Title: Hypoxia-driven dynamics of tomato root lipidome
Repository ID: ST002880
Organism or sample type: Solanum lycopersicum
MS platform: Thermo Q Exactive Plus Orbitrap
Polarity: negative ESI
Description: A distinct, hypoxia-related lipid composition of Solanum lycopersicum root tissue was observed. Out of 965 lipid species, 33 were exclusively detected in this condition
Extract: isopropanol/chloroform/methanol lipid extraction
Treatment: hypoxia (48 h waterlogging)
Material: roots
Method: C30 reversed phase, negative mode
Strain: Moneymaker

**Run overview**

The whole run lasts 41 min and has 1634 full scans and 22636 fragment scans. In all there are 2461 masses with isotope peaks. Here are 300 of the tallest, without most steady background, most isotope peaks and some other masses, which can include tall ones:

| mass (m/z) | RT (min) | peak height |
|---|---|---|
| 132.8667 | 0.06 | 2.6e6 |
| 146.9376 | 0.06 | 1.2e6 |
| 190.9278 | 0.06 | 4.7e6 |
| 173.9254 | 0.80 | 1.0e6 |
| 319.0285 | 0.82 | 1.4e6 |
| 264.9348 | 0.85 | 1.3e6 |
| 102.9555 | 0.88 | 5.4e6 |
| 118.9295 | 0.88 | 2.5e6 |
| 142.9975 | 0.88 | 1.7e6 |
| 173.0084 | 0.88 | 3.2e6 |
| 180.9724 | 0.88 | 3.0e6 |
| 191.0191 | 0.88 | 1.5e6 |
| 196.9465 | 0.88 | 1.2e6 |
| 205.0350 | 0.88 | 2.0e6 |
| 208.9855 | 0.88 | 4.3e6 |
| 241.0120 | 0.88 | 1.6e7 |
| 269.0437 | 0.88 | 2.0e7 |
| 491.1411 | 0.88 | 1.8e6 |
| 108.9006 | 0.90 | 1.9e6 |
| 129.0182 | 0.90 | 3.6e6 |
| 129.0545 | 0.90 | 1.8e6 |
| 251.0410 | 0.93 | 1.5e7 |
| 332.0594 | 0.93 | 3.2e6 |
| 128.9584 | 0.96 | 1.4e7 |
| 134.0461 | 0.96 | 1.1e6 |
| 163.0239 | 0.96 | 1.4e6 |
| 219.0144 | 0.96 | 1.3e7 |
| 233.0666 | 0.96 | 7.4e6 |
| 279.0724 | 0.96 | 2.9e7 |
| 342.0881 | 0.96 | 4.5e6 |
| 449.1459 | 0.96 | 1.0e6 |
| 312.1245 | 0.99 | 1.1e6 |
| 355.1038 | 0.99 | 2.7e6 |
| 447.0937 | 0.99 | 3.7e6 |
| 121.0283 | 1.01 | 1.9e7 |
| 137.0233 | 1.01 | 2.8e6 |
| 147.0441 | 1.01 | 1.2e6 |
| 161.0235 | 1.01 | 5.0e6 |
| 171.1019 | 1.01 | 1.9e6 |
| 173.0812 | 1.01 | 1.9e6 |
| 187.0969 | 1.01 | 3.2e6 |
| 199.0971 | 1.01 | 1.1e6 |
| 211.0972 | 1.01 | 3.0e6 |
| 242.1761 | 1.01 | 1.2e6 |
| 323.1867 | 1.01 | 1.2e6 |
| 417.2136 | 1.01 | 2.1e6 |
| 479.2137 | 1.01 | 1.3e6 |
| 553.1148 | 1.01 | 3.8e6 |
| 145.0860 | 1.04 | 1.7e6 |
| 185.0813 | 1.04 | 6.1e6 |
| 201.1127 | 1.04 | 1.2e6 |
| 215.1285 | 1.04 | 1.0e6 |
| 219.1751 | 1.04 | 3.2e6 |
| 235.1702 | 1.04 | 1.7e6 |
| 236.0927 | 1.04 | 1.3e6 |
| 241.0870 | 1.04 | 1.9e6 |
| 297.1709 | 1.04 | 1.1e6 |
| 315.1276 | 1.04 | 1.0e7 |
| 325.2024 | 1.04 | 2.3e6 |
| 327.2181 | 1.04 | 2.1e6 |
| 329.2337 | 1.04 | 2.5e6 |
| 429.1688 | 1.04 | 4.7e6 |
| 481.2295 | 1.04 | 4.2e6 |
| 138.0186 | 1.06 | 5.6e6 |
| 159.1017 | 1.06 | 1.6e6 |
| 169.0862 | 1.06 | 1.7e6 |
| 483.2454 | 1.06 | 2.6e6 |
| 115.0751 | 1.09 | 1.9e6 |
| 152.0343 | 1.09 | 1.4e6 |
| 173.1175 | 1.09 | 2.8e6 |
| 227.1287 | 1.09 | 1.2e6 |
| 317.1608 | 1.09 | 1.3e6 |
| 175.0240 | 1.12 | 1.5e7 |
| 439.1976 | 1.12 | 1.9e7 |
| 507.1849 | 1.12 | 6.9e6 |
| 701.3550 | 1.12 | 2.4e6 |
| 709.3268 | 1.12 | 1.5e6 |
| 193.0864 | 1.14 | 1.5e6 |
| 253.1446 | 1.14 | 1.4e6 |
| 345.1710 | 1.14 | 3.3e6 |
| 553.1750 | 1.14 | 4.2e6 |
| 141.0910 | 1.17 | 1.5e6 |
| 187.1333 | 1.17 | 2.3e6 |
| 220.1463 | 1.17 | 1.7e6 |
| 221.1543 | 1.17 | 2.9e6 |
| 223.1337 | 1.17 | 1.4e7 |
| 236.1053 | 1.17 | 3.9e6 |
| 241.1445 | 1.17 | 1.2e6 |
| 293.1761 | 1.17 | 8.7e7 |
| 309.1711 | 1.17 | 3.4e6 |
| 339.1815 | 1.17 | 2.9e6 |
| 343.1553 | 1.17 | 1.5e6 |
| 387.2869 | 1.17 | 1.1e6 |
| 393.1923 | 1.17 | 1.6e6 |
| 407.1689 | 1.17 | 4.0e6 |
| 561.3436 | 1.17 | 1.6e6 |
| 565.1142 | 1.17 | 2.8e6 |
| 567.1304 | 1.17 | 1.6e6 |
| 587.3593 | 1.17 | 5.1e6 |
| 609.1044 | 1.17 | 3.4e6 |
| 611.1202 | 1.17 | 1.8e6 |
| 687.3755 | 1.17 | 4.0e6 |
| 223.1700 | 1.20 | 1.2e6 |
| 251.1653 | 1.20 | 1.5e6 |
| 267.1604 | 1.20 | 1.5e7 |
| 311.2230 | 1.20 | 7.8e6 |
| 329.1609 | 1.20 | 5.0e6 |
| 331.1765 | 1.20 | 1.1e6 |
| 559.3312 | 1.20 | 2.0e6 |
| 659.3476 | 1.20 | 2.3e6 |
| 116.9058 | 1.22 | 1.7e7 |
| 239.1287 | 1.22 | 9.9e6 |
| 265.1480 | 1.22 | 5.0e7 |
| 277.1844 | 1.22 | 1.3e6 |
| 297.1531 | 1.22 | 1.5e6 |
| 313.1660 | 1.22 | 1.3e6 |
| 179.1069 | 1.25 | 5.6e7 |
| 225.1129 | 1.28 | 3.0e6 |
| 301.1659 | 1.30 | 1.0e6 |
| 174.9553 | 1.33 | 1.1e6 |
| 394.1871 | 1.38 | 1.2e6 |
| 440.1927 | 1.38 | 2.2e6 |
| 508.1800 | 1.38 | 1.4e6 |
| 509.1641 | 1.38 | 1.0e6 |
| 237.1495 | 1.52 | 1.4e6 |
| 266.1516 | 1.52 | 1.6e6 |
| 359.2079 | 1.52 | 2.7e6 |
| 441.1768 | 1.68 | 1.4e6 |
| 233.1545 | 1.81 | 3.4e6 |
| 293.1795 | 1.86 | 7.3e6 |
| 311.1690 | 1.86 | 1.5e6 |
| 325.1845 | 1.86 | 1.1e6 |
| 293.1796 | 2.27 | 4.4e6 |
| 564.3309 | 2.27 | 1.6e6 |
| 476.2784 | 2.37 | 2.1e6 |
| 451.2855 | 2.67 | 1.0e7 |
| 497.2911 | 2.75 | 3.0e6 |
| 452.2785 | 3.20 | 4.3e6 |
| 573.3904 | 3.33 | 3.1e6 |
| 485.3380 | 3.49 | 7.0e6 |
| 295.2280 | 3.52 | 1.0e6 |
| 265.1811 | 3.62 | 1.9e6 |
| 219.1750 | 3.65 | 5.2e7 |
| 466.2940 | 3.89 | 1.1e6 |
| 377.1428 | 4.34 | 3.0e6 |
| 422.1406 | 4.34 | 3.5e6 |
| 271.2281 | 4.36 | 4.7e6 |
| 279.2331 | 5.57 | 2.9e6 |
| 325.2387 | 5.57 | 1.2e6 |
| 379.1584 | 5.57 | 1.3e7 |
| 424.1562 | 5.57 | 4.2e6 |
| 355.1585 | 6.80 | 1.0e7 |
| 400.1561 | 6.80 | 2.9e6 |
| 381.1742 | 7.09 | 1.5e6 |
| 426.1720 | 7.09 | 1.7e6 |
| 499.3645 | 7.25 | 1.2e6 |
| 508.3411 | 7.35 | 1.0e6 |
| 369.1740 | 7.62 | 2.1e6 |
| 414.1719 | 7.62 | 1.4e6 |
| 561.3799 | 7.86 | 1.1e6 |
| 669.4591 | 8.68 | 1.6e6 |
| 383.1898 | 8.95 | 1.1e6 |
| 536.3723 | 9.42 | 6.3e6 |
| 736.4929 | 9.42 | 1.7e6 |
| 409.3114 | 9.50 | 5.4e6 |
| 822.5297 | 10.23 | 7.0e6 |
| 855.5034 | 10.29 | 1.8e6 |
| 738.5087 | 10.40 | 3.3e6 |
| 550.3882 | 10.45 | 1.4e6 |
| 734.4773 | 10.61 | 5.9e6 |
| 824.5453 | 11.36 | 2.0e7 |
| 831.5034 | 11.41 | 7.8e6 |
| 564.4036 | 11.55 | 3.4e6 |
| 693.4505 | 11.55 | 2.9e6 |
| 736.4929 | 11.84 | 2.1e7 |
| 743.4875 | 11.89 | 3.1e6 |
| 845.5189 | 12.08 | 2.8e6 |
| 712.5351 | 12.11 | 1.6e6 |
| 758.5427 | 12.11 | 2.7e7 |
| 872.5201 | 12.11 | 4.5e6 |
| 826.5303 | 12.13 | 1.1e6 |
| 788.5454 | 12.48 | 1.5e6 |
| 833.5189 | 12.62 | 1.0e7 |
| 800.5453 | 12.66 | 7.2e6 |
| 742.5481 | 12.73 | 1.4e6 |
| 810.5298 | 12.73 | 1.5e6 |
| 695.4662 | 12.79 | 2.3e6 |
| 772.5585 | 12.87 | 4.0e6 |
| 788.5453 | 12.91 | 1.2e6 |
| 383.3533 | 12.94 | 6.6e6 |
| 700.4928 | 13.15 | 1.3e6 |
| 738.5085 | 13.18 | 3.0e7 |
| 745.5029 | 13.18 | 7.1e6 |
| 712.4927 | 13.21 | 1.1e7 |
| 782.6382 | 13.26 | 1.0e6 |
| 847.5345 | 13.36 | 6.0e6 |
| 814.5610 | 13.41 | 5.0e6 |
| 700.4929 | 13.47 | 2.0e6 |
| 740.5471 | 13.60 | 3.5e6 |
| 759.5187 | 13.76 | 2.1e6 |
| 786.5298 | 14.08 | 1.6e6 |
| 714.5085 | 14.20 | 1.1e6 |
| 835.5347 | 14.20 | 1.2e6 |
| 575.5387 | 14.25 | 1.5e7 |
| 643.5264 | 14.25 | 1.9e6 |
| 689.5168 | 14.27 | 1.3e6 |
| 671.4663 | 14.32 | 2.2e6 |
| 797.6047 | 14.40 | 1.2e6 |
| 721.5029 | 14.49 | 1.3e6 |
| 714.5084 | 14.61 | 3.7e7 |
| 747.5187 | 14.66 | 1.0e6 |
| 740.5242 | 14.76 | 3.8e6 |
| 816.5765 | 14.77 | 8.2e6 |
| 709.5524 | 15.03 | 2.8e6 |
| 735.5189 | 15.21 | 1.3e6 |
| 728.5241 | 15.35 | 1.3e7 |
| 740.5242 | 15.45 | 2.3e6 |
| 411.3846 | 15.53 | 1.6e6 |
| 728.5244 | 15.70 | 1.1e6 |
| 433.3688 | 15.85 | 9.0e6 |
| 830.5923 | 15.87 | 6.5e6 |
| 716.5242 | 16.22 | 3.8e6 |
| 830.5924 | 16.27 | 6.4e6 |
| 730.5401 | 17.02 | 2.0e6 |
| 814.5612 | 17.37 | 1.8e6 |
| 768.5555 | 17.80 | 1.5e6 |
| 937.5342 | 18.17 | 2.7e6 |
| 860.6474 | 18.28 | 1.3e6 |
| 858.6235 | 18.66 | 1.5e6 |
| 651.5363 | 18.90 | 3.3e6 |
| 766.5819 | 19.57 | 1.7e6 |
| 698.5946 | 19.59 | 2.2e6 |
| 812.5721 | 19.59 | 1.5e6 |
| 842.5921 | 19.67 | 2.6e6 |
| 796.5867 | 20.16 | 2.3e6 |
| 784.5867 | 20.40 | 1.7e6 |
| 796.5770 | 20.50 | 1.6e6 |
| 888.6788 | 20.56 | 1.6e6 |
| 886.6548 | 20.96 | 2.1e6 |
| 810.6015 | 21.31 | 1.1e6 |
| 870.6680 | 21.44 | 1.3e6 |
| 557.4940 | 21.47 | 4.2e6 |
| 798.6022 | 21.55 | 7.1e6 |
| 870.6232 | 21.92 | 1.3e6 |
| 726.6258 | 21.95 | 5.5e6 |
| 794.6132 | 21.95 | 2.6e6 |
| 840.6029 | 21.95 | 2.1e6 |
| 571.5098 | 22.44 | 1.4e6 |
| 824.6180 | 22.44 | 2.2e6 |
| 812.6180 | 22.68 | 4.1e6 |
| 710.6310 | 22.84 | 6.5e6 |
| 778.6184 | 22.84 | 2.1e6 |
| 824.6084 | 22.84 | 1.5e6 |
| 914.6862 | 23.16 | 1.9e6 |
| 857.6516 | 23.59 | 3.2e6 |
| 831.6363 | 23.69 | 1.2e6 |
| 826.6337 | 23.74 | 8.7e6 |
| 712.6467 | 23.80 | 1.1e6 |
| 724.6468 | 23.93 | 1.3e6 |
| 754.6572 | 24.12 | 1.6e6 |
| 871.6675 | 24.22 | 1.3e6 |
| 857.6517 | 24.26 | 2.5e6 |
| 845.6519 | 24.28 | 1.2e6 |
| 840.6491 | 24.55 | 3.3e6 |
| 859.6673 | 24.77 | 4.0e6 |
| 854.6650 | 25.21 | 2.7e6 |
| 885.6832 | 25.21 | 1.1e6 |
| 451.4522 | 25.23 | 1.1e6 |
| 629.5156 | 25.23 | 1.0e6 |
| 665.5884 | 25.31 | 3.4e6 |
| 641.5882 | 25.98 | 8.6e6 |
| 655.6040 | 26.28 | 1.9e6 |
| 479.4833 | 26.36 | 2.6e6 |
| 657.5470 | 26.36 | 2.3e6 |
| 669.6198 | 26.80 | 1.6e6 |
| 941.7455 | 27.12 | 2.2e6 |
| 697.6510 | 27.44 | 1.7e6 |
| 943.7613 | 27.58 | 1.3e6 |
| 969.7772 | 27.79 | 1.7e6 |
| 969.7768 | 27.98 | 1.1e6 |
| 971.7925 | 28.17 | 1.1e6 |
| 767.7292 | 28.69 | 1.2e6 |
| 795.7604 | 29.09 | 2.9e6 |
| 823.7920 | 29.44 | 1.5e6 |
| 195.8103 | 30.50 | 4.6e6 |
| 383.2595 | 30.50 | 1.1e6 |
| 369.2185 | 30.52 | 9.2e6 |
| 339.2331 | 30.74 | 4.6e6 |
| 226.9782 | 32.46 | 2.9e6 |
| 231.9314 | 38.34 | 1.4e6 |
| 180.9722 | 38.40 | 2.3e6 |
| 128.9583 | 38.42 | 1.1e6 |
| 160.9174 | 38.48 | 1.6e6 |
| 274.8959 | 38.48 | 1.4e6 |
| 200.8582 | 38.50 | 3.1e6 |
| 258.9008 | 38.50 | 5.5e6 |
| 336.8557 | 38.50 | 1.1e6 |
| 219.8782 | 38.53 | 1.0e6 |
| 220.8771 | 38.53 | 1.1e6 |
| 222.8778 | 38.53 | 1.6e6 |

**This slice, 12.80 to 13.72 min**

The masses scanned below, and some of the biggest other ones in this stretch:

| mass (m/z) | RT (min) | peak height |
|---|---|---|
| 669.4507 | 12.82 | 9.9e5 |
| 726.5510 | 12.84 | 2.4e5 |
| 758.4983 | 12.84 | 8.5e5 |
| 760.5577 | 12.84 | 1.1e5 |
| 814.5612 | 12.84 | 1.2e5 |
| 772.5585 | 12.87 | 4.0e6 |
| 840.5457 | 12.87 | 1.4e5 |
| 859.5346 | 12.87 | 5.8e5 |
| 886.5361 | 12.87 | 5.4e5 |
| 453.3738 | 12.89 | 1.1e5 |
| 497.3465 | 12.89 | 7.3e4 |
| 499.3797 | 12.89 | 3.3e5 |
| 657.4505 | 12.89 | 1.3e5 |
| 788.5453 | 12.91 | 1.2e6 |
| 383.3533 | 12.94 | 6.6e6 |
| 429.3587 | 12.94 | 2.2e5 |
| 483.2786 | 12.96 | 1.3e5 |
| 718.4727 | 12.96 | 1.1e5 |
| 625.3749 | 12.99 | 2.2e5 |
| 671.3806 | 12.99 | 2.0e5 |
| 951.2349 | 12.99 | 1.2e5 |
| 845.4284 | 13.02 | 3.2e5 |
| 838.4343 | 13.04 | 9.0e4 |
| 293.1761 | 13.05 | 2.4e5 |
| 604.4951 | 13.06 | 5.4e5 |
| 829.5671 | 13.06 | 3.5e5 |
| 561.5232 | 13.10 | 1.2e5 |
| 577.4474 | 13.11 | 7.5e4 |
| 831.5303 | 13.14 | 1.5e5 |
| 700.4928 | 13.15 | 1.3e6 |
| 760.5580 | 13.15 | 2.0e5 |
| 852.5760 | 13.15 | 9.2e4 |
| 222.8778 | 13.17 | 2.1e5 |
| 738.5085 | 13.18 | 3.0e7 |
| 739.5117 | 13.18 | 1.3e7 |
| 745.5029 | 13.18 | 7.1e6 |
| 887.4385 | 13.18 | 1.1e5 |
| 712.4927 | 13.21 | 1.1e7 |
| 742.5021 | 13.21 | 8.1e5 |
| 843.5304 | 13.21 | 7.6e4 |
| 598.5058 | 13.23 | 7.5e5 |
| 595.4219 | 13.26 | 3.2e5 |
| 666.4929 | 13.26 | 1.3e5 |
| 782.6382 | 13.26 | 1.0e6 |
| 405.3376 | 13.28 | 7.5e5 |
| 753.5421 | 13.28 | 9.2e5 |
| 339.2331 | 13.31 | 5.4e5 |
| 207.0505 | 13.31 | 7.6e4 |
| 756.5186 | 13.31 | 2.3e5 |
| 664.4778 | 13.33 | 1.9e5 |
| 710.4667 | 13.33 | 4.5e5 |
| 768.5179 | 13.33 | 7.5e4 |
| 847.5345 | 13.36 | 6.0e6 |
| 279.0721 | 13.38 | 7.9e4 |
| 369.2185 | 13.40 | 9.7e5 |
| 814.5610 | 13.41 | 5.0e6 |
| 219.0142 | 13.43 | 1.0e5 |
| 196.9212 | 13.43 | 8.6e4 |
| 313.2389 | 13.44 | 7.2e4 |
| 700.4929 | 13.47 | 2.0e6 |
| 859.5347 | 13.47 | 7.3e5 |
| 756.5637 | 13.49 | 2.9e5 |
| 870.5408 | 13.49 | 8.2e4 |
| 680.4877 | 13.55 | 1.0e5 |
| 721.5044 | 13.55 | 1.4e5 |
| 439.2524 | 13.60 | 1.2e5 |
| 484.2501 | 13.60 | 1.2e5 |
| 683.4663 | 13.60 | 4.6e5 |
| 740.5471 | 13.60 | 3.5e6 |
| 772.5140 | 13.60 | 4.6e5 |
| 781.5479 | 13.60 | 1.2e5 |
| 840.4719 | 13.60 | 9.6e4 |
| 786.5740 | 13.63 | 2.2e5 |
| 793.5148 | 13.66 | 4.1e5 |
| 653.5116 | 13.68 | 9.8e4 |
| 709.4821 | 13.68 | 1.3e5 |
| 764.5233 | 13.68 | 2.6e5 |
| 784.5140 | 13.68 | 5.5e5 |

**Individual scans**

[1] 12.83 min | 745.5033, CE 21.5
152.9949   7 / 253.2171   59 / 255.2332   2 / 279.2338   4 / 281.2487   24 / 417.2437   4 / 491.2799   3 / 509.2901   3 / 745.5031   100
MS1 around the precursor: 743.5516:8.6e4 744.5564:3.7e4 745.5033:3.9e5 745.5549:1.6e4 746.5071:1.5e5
Fragments are those of a phosphatidylglycerol (or its isomer BMP). Mass fits PG 16:1_18:1, C40H75O10P, as [M-H]-.
Annotated peaks: m/z 152.9949 C3H6O5P-; m/z 253.2171 C16H29O2-; m/z 279.2338 C18H31O2-; m/z 281.2487 C18H33O2-; m/z 745.5031 C40H74O10P- precursor

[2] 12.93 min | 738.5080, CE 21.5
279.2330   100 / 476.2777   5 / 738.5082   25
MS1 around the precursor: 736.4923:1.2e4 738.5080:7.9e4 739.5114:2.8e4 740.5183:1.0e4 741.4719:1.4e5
[M-H]- of PE 36:4, C41H74NO8P.
Annotated peaks: m/z 279.2330 C18H31O2-; m/z 476.2777 C23H43NO7P-; m/z 738.5082 C41H73NO8P- precursor

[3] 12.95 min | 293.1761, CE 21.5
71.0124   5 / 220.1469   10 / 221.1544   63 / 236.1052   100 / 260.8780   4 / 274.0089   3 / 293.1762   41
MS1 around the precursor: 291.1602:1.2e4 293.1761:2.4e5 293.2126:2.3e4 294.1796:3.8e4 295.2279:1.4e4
Composition C17H25O4-; not identified further.
Annotated peaks: m/z 221.1544 C14H21O2-; m/z 236.1052 C13H16O4-•; m/z 293.1762 C17H25O4- precursor

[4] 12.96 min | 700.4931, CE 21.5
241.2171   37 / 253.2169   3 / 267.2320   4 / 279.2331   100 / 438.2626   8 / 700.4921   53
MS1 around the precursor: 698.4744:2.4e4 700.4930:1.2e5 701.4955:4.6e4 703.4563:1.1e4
Lipid: PE 15:0_18:2 (C38H72NO8P, [M-H]-).
Annotated peaks: m/z 241.2171 C15H29O2-; m/z 279.2331 C18H31O2-; m/z 438.2626 C20H41NO7P-; m/z 700.4921 C38H71NO8P- precursor

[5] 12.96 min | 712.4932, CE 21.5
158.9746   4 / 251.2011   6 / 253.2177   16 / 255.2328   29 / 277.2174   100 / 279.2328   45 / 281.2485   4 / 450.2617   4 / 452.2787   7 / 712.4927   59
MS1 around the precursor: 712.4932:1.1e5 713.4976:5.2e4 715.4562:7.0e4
C39H71NO8P-; most likely C39H72NO8P as [M-H]-. No structure assigned. Likely class: Glycerophospholipids.
Annotated peaks: m/z 251.2011 C16H27O2-; m/z 253.2177 C16H29O2-; m/z 255.2328 C16H31O2-; m/z 277.2174 C18H29O2-; m/z 279.2328 C18H31O2-; m/z 450.2617 C21H41NO7P-; m/z 452.2787 C21H43NO7P-; m/z 712.4927 C39H71NO8P- precursor

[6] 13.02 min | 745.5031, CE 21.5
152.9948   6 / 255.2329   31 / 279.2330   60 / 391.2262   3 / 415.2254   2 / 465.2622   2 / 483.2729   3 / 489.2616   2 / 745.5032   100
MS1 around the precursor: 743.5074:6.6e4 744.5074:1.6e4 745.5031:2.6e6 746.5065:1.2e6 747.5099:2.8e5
PG 16:0_18:2, C40H75O10P, [M-H]-; phosphatidylglycerol (or its isomer BMP) by its class-specific fragments.
Annotated peaks: m/z 255.2329 C16H31O2-; m/z 279.2330 C18H31O2-; m/z 391.2262 C19H36O6P-; m/z 465.2622 C22H42O8P-; m/z 483.2729 C22H44O9P-; m/z 745.5032 C40H74O10P- precursor

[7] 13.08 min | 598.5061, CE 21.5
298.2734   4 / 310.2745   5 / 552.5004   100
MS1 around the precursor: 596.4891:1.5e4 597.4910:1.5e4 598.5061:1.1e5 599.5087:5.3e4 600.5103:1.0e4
Composition C35H68NO6-; not identified further. Likely class: Sphingolipids.
Annotated peaks: m/z 310.2745 C19H36NO2-; m/z 552.5004 C34H66NO4-

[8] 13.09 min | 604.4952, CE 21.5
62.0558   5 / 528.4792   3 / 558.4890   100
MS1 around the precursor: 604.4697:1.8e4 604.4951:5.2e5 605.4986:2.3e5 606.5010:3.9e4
Composition C37H66NO5-; not identified further.
Annotated peaks: m/z 558.4890 C36H64NO3-

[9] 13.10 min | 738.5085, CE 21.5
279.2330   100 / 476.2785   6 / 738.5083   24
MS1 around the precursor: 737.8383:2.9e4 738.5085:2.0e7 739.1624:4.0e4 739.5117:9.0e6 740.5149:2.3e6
Lipid: PE 18:2_18:2 (C41H74NO8P, [M-H]-). Chain lengths come from the fragments; sn-positions and double-bond positions are open.
Annotated peaks: m/z 279.2330 C18H31O2-; m/z 476.2785 C23H43NO7P-; m/z 738.5083 C41H73NO8P- precursor

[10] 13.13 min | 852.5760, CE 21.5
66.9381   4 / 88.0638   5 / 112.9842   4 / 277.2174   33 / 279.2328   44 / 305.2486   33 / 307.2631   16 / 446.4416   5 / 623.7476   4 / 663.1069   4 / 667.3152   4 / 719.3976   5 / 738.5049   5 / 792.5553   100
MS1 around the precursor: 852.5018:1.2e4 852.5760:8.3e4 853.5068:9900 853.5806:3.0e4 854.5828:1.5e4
Fragments are those of a phosphatidylcholine. Mass fits PC 38:5, C46H82NO8P, as [M+HCOO]-.
Annotated peaks: m/z 277.2174 C18H29O2-; m/z 279.2328 C18H31O2-; m/z 305.2486 C20H33O2-; m/z 792.5553 C45H79NO8P-

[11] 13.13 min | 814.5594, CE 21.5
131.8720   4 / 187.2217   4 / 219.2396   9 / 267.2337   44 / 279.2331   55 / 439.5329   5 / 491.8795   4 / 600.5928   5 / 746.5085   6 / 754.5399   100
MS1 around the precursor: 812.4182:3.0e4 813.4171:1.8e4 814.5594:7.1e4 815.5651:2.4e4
Level 3: PC 17:1_18:2 | C43H80NO8P | [M+HCOO]-.
Annotated peaks: m/z 267.2337 C17H31O2-; m/z 279.2331 C18H31O2-; m/z 754.5399 C42H77NO8P-

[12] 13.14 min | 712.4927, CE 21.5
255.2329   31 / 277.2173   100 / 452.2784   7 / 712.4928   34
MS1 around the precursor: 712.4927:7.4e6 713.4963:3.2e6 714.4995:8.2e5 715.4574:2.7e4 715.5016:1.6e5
Lipid: PE 16:0_18:3 (C39H72NO8P, [M-H]-).
Annotated peaks: m/z 255.2329 C16H31O2-; m/z 277.2173 C18H29O2-; m/z 452.2784 C21H43NO7P-; m/z 712.4928 C39H71NO8P- precursor

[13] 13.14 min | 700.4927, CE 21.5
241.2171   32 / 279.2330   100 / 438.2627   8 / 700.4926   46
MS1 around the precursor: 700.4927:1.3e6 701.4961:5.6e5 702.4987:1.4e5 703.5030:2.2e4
[M-H]- of PE 15:0_18:2, C38H72NO8P (rule-based lipid annotation).
Annotated peaks: m/z 241.2171 C15H29O2-; m/z 279.2330 C18H31O2-; m/z 438.2627 C20H41NO7P-; m/z 700.4926 C38H71NO8P- precursor

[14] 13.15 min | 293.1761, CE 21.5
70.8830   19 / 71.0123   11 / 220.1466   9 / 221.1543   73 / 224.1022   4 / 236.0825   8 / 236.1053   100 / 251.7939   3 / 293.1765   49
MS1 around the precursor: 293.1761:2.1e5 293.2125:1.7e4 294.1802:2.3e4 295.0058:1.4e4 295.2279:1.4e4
C17H25O4-; most likely C17H26O4 as [M-H]-. No structure assigned.
Candidates for C17H26O4 [M-H]-, with the chance of each: 36% CC(C)(C)C1=CC(O)(CCC(=O)O)C=C(C(C)(C)C)C1=O; 4% CCOC(=O)C1=CC(O)(C(C)(C)C)C(=O)C(C(C)(C)C)=C1; 4% (3,5-ditert-butyl-4-hydroxyphenyl) 3-hydroxypropanoate, CC(C)(C)c1cc(OC(=O)CCO)cc(C(C)(C)C)c1O; 56% something else
Annotated peaks: m/z 221.1543 C14H21O2-; m/z 236.1053 C13H16O4-•; m/z 293.1765 C17H25O4- precursor

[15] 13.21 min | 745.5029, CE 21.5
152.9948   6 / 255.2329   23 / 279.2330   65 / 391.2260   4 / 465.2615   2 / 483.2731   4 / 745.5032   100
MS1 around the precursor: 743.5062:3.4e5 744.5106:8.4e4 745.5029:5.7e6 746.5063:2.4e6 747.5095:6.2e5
phosphatidylglycerol (or its isomer BMP); PG 16:0_18:2; C40H75O10P; [M-H]-.
Annotated peaks: m/z 255.2329 C16H31O2-; m/z 279.2330 C18H31O2-; m/z 391.2260 C19H36O6P-; m/z 483.2731 C22H44O9P-; m/z 745.5032 C40H74O10P- precursor

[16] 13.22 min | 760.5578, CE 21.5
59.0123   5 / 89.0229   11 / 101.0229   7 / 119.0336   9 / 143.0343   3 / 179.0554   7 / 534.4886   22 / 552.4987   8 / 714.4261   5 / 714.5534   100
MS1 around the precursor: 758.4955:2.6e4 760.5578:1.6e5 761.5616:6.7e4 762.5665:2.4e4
Composition C41H78NO11-; not identified further. Likely class: Sphingolipids.
Annotated peaks: m/z 179.0554 C6H11O6-; m/z 534.4886 C34H64NO3-; m/z 552.4987 C34H66NO4-; m/z 714.5534 C40H76NO9-

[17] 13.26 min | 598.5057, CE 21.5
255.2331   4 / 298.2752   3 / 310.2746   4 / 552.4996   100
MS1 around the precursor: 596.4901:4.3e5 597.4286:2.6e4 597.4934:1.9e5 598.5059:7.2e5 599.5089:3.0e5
Composition C35H68NO6-; not identified further. Likely class: Sphingolipids.
Annotated peaks: m/z 310.2746 C19H36NO2-; m/z 552.4996 C34H66NO4-

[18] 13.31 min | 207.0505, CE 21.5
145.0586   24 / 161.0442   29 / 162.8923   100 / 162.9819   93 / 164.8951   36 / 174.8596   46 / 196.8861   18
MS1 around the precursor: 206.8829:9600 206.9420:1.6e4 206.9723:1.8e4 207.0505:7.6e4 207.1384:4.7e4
Likely inorganic or metal-containing ion. The spectrum may be mixed.

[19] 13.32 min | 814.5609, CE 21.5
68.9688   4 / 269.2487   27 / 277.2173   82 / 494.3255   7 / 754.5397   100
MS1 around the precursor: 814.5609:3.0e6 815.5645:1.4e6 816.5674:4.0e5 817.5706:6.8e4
The fragments point to phosphatidylcholine: PC 17:0_18:3, C43H80NO8P, [M+HCOO]-. Chain lengths come from the fragments; sn-positions and double-bond positions are open.
Annotated peaks: m/z 269.2487 C17H33O2-; m/z 277.2173 C18H29O2-; m/z 494.3255 C24H49NO7P-; m/z 754.5397 C42H77NO8P-

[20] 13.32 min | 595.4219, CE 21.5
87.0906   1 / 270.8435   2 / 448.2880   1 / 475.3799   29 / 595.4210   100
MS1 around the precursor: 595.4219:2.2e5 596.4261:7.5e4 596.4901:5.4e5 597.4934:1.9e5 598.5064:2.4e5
Best ion formula, uncertain: C34H59O8-.
Annotated peaks: m/z 475.3799 C30H51O4-; m/z 595.4210 C34H59O8- precursor

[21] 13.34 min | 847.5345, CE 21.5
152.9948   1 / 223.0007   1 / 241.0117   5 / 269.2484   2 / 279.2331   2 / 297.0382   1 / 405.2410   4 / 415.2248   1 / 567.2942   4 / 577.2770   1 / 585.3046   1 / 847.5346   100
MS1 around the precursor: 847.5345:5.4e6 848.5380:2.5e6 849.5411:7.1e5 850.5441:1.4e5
phosphatidylinositol; PI 17:0_18:2; C44H81O13P; [M-H]-.
Annotated peaks: m/z 223.0007 C6H8O7P-; m/z 241.0117 C6H10O8P-; m/z 269.2484 C17H33O2-; m/z 279.2331 C18H31O2-; m/z 297.0382 C9H14O9P-; m/z 405.2410 C20H38O6P-; m/z 415.2248 C21H36O6P-; m/z 567.2942 C26H48O11P-; m/z 577.2770 C27H46O11P-; m/z 585.3046 C26H50O12P-; m/z 847.5346 C44H80O13P- precursor

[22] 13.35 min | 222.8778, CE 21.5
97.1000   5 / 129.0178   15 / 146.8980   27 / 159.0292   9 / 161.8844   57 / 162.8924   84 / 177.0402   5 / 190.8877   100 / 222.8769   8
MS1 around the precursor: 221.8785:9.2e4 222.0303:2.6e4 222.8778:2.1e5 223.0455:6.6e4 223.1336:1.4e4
Likely inorganic or metal-containing ion.

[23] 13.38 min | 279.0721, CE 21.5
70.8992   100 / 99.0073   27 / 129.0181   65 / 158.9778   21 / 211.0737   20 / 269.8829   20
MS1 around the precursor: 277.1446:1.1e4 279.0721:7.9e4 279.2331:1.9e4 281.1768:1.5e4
Composition C10H15O9-; not identified further. This scan alone may not settle the call.

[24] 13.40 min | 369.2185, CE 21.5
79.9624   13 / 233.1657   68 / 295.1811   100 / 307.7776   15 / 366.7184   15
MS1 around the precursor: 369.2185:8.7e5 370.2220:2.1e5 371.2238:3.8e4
Best ion formula, uncertain: C22H29N2O3-.
Annotated peaks: m/z 233.1657 C14H21N2O-; m/z 295.1811 C19H23N2O-

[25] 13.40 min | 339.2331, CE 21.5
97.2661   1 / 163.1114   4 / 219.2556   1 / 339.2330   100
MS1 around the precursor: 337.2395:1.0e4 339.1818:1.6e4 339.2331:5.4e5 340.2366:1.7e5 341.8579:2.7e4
Composition C23H31O2-; not identified further. This scan alone may not settle the call.

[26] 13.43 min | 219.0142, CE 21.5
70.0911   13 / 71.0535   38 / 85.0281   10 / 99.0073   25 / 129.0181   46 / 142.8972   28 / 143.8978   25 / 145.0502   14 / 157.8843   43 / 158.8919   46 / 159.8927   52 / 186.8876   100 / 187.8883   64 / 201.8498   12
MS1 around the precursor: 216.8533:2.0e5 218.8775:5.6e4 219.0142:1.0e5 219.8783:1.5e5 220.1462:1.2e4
Likely inorganic or metal-containing ion.

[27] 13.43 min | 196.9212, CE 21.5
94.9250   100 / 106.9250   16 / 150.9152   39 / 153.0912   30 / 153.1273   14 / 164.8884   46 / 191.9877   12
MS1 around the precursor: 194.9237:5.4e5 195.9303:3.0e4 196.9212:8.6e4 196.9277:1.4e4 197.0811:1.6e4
Likely inorganic or metal-containing ion.

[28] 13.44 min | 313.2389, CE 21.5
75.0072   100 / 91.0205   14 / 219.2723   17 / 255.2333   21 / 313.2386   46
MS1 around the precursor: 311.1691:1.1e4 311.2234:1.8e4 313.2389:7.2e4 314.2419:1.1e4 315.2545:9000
C18H33O4-; most likely C18H34O4 as [M-H]-. No structure assigned. Some main peaks are unassigned, so the spectrum may be mixed.

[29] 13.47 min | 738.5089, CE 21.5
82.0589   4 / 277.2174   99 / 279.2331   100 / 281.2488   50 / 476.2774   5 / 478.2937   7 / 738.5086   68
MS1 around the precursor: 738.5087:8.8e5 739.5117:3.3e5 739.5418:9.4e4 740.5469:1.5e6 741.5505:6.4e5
[M-H]- of PE 36:4, C41H74NO8P (rule-based lipid annotation). Only the total of carbons and double bonds is known.
Annotated peaks: m/z 277.2174 C18H29O2-; m/z 279.2331 C18H31O2-; m/z 281.2488 C18H33O2-; m/z 476.2774 C23H43NO7P-; m/z 478.2937 C23H45NO7P-; m/z 738.5086 C41H73NO8P- precursor

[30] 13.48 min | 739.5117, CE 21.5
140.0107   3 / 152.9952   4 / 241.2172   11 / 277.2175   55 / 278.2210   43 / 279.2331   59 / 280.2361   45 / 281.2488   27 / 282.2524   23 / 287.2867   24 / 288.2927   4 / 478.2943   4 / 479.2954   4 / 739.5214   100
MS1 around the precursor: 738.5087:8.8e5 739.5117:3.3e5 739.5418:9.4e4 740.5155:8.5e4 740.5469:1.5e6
[M-H]- of PE 36:4, C41H74NO8P. The selected precursor is its M+1 isotope peak.

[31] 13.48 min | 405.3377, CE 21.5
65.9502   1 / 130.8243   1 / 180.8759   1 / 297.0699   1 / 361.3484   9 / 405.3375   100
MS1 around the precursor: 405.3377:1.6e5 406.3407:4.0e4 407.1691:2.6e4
Composition C26H45O3-; not identified further.
Annotated peaks: m/z 361.3484 C25H45O-; m/z 405.3375 C26H45O3- precursor

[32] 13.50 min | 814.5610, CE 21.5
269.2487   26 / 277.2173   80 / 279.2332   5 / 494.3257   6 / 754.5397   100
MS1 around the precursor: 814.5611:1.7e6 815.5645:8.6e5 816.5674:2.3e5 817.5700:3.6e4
Fragments are those of a phosphatidylcholine. Mass fits PC 17:0_18:3, C43H80NO8P, as [M+HCOO]-.
Annotated peaks: m/z 269.2487 C17H33O2-; m/z 277.2173 C18H29O2-; m/z 279.2332 C18H31O2-; m/z 494.3257 C24H49NO7P-; m/z 754.5397 C42H77NO8P-

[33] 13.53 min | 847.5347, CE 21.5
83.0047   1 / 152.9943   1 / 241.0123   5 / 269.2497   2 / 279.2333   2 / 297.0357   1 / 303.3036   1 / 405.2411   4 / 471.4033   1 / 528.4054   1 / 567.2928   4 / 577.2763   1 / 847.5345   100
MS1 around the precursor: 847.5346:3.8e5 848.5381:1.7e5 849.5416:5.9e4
Fragments are those of a phosphatidylinositol. Mass fits PI 17:0_18:2, C44H81O13P, as [M-H]-.
Annotated peaks: m/z 241.0123 C6H10O8P-; m/z 279.2333 C18H31O2-; m/z 405.2411 C20H38O6P-; m/z 567.2928 C26H48O11P-; m/z 847.5345 C44H80O13P- precursor

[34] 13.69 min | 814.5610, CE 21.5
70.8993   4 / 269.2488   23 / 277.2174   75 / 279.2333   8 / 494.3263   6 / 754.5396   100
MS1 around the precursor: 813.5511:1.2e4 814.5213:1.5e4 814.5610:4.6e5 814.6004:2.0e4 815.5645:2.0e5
phosphatidylcholine; PC 17:0_18:3; C43H80NO8P; [M+HCOO]-.
Annotated peaks: m/z 269.2488 C17H33O2-; m/z 277.2174 C18H29O2-; m/z 279.2333 C18H31O2-; m/z 494.3263 C24H49NO7P-; m/z 754.5396 C42H77NO8P-

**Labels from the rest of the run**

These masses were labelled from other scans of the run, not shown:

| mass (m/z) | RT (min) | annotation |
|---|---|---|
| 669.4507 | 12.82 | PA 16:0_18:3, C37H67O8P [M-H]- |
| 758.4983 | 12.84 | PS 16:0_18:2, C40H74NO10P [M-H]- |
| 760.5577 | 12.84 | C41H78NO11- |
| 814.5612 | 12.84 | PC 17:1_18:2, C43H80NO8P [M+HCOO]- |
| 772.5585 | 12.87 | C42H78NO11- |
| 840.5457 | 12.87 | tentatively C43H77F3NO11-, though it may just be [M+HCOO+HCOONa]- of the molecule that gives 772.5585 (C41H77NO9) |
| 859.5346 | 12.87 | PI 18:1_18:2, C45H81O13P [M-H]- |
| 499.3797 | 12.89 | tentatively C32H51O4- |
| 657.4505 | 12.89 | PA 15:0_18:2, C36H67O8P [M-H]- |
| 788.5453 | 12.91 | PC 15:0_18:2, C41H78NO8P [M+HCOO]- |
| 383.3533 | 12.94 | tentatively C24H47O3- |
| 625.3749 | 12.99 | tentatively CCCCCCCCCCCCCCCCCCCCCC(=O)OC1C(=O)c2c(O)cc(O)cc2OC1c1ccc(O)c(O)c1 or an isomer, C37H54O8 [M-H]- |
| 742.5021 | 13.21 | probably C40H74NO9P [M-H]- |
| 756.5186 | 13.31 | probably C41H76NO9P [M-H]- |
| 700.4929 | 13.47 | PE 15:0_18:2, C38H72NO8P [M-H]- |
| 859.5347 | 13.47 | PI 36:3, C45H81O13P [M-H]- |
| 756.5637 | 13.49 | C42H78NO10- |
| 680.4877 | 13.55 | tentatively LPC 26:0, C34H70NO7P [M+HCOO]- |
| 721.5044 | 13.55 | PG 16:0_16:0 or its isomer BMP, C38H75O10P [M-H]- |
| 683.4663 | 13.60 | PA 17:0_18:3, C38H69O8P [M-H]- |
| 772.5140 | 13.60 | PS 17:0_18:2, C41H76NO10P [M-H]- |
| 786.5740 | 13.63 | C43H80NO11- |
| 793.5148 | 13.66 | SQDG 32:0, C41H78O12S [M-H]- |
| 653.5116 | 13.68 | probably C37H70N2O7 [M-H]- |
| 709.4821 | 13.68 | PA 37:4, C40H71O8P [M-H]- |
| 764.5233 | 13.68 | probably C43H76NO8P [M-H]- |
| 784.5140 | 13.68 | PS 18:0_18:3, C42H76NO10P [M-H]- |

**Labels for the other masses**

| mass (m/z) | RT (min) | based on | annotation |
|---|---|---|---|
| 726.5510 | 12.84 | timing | probably [M-H]- of the molecule that gives 772.5585 (C41H77NO9) |
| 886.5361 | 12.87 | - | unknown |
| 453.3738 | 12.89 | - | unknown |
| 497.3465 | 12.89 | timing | probably [M+CF3COO]- of the molecule that gives 383.3533 (tentatively C24H48O3) |
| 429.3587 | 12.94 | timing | probably [M+HCOO]- of the molecule that gives 383.3533 (tentatively C24H48O3) |
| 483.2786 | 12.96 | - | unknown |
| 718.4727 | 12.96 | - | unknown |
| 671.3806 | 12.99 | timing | probably [M+HCOO]- of the molecule that gives 625.3749 (C37H54O8) |
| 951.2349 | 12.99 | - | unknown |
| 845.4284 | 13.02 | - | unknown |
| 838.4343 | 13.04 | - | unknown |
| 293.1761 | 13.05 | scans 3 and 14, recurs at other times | probably C17H26O4 [M-H]- (perhaps background, or a peak's tail) |
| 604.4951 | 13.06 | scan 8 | C37H66NO5- |
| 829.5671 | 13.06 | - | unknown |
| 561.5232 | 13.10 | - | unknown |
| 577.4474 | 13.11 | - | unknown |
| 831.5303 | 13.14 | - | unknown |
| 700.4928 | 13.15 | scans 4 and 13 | PE 15:0_18:2, C38H72NO8P [M-H]- |
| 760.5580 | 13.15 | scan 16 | C41H78NO11- |
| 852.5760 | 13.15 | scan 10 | PC 38:5, C46H82NO8P [M+HCOO]- |
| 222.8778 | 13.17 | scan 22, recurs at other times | probably an inorganic or metal-containing ion (perhaps background, or a peak's tail) |
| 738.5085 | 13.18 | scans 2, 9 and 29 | PE 36:4, C41H74NO8P [M-H]- |
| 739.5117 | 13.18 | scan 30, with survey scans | probably an isotope peak of 738.5085 |
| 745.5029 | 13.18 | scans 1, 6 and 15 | PG 16:1_18:1 or its isomer BMP, C40H75O10P [M-H]- |
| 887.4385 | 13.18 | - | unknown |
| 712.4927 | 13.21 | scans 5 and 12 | PE 16:0_18:3, C39H72NO8P [M-H]- |
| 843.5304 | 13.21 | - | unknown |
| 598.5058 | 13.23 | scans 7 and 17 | C35H68NO6- |
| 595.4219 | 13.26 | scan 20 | tentatively C34H59O8- |
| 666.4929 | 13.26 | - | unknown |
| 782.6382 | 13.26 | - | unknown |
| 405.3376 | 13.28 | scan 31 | C26H45O3- |
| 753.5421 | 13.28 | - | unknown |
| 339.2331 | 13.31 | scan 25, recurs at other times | probably C23H31O2- (perhaps background, or a peak's tail) |
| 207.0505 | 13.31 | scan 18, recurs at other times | probably an inorganic or metal-containing ion (perhaps background, or a peak's tail) |
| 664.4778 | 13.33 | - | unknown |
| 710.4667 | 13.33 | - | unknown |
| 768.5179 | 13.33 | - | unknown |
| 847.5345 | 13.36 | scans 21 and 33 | PI 17:0_18:2, C44H81O13P [M-H]- |
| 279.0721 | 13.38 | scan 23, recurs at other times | probably C10H15O9- (perhaps background, or a peak's tail) |
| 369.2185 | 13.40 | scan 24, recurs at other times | tentatively C22H29N2O3- (perhaps background, or a peak's tail) |
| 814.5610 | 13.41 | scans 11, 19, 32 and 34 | PC 17:1_18:2, C43H80NO8P [M+HCOO]- |
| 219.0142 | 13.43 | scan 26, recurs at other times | probably an inorganic or metal-containing ion (perhaps background, or a peak's tail) |
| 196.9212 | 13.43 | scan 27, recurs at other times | probably an inorganic or metal-containing ion (perhaps background, or a peak's tail) |
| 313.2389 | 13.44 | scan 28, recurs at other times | probably C18H34O4 [M-H]- (the spectrum may be mixed) (perhaps background, or a peak's tail) |
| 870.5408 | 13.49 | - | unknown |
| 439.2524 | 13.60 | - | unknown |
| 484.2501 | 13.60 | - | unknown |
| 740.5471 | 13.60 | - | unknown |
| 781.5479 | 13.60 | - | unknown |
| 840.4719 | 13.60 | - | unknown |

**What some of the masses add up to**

- At 12.87 min, 2 masses probably come from one molecule, C41H77NO9: 772.5585 [M+HCOO]- and 726.5510 [M-H]-.
- At 12.94 min, 3 masses probably come from one molecule, C24H48O3: 383.3533 [M-H]-, 429.3587 [M+HCOO]- and 497.3465 [M+CF3COO]-.
- At 12.99 min, 2 masses probably come from one molecule, tentatively CCCCCCCCCCCCCCCCCCCCCC(=O)OC1C(=O)c2c(O)cc(O)cc2OC1c1ccc(O)c(O)c1 or an isomer (C37H54O8): 625.3749 [M-H]- and 671.3806 [M+HCOO]-.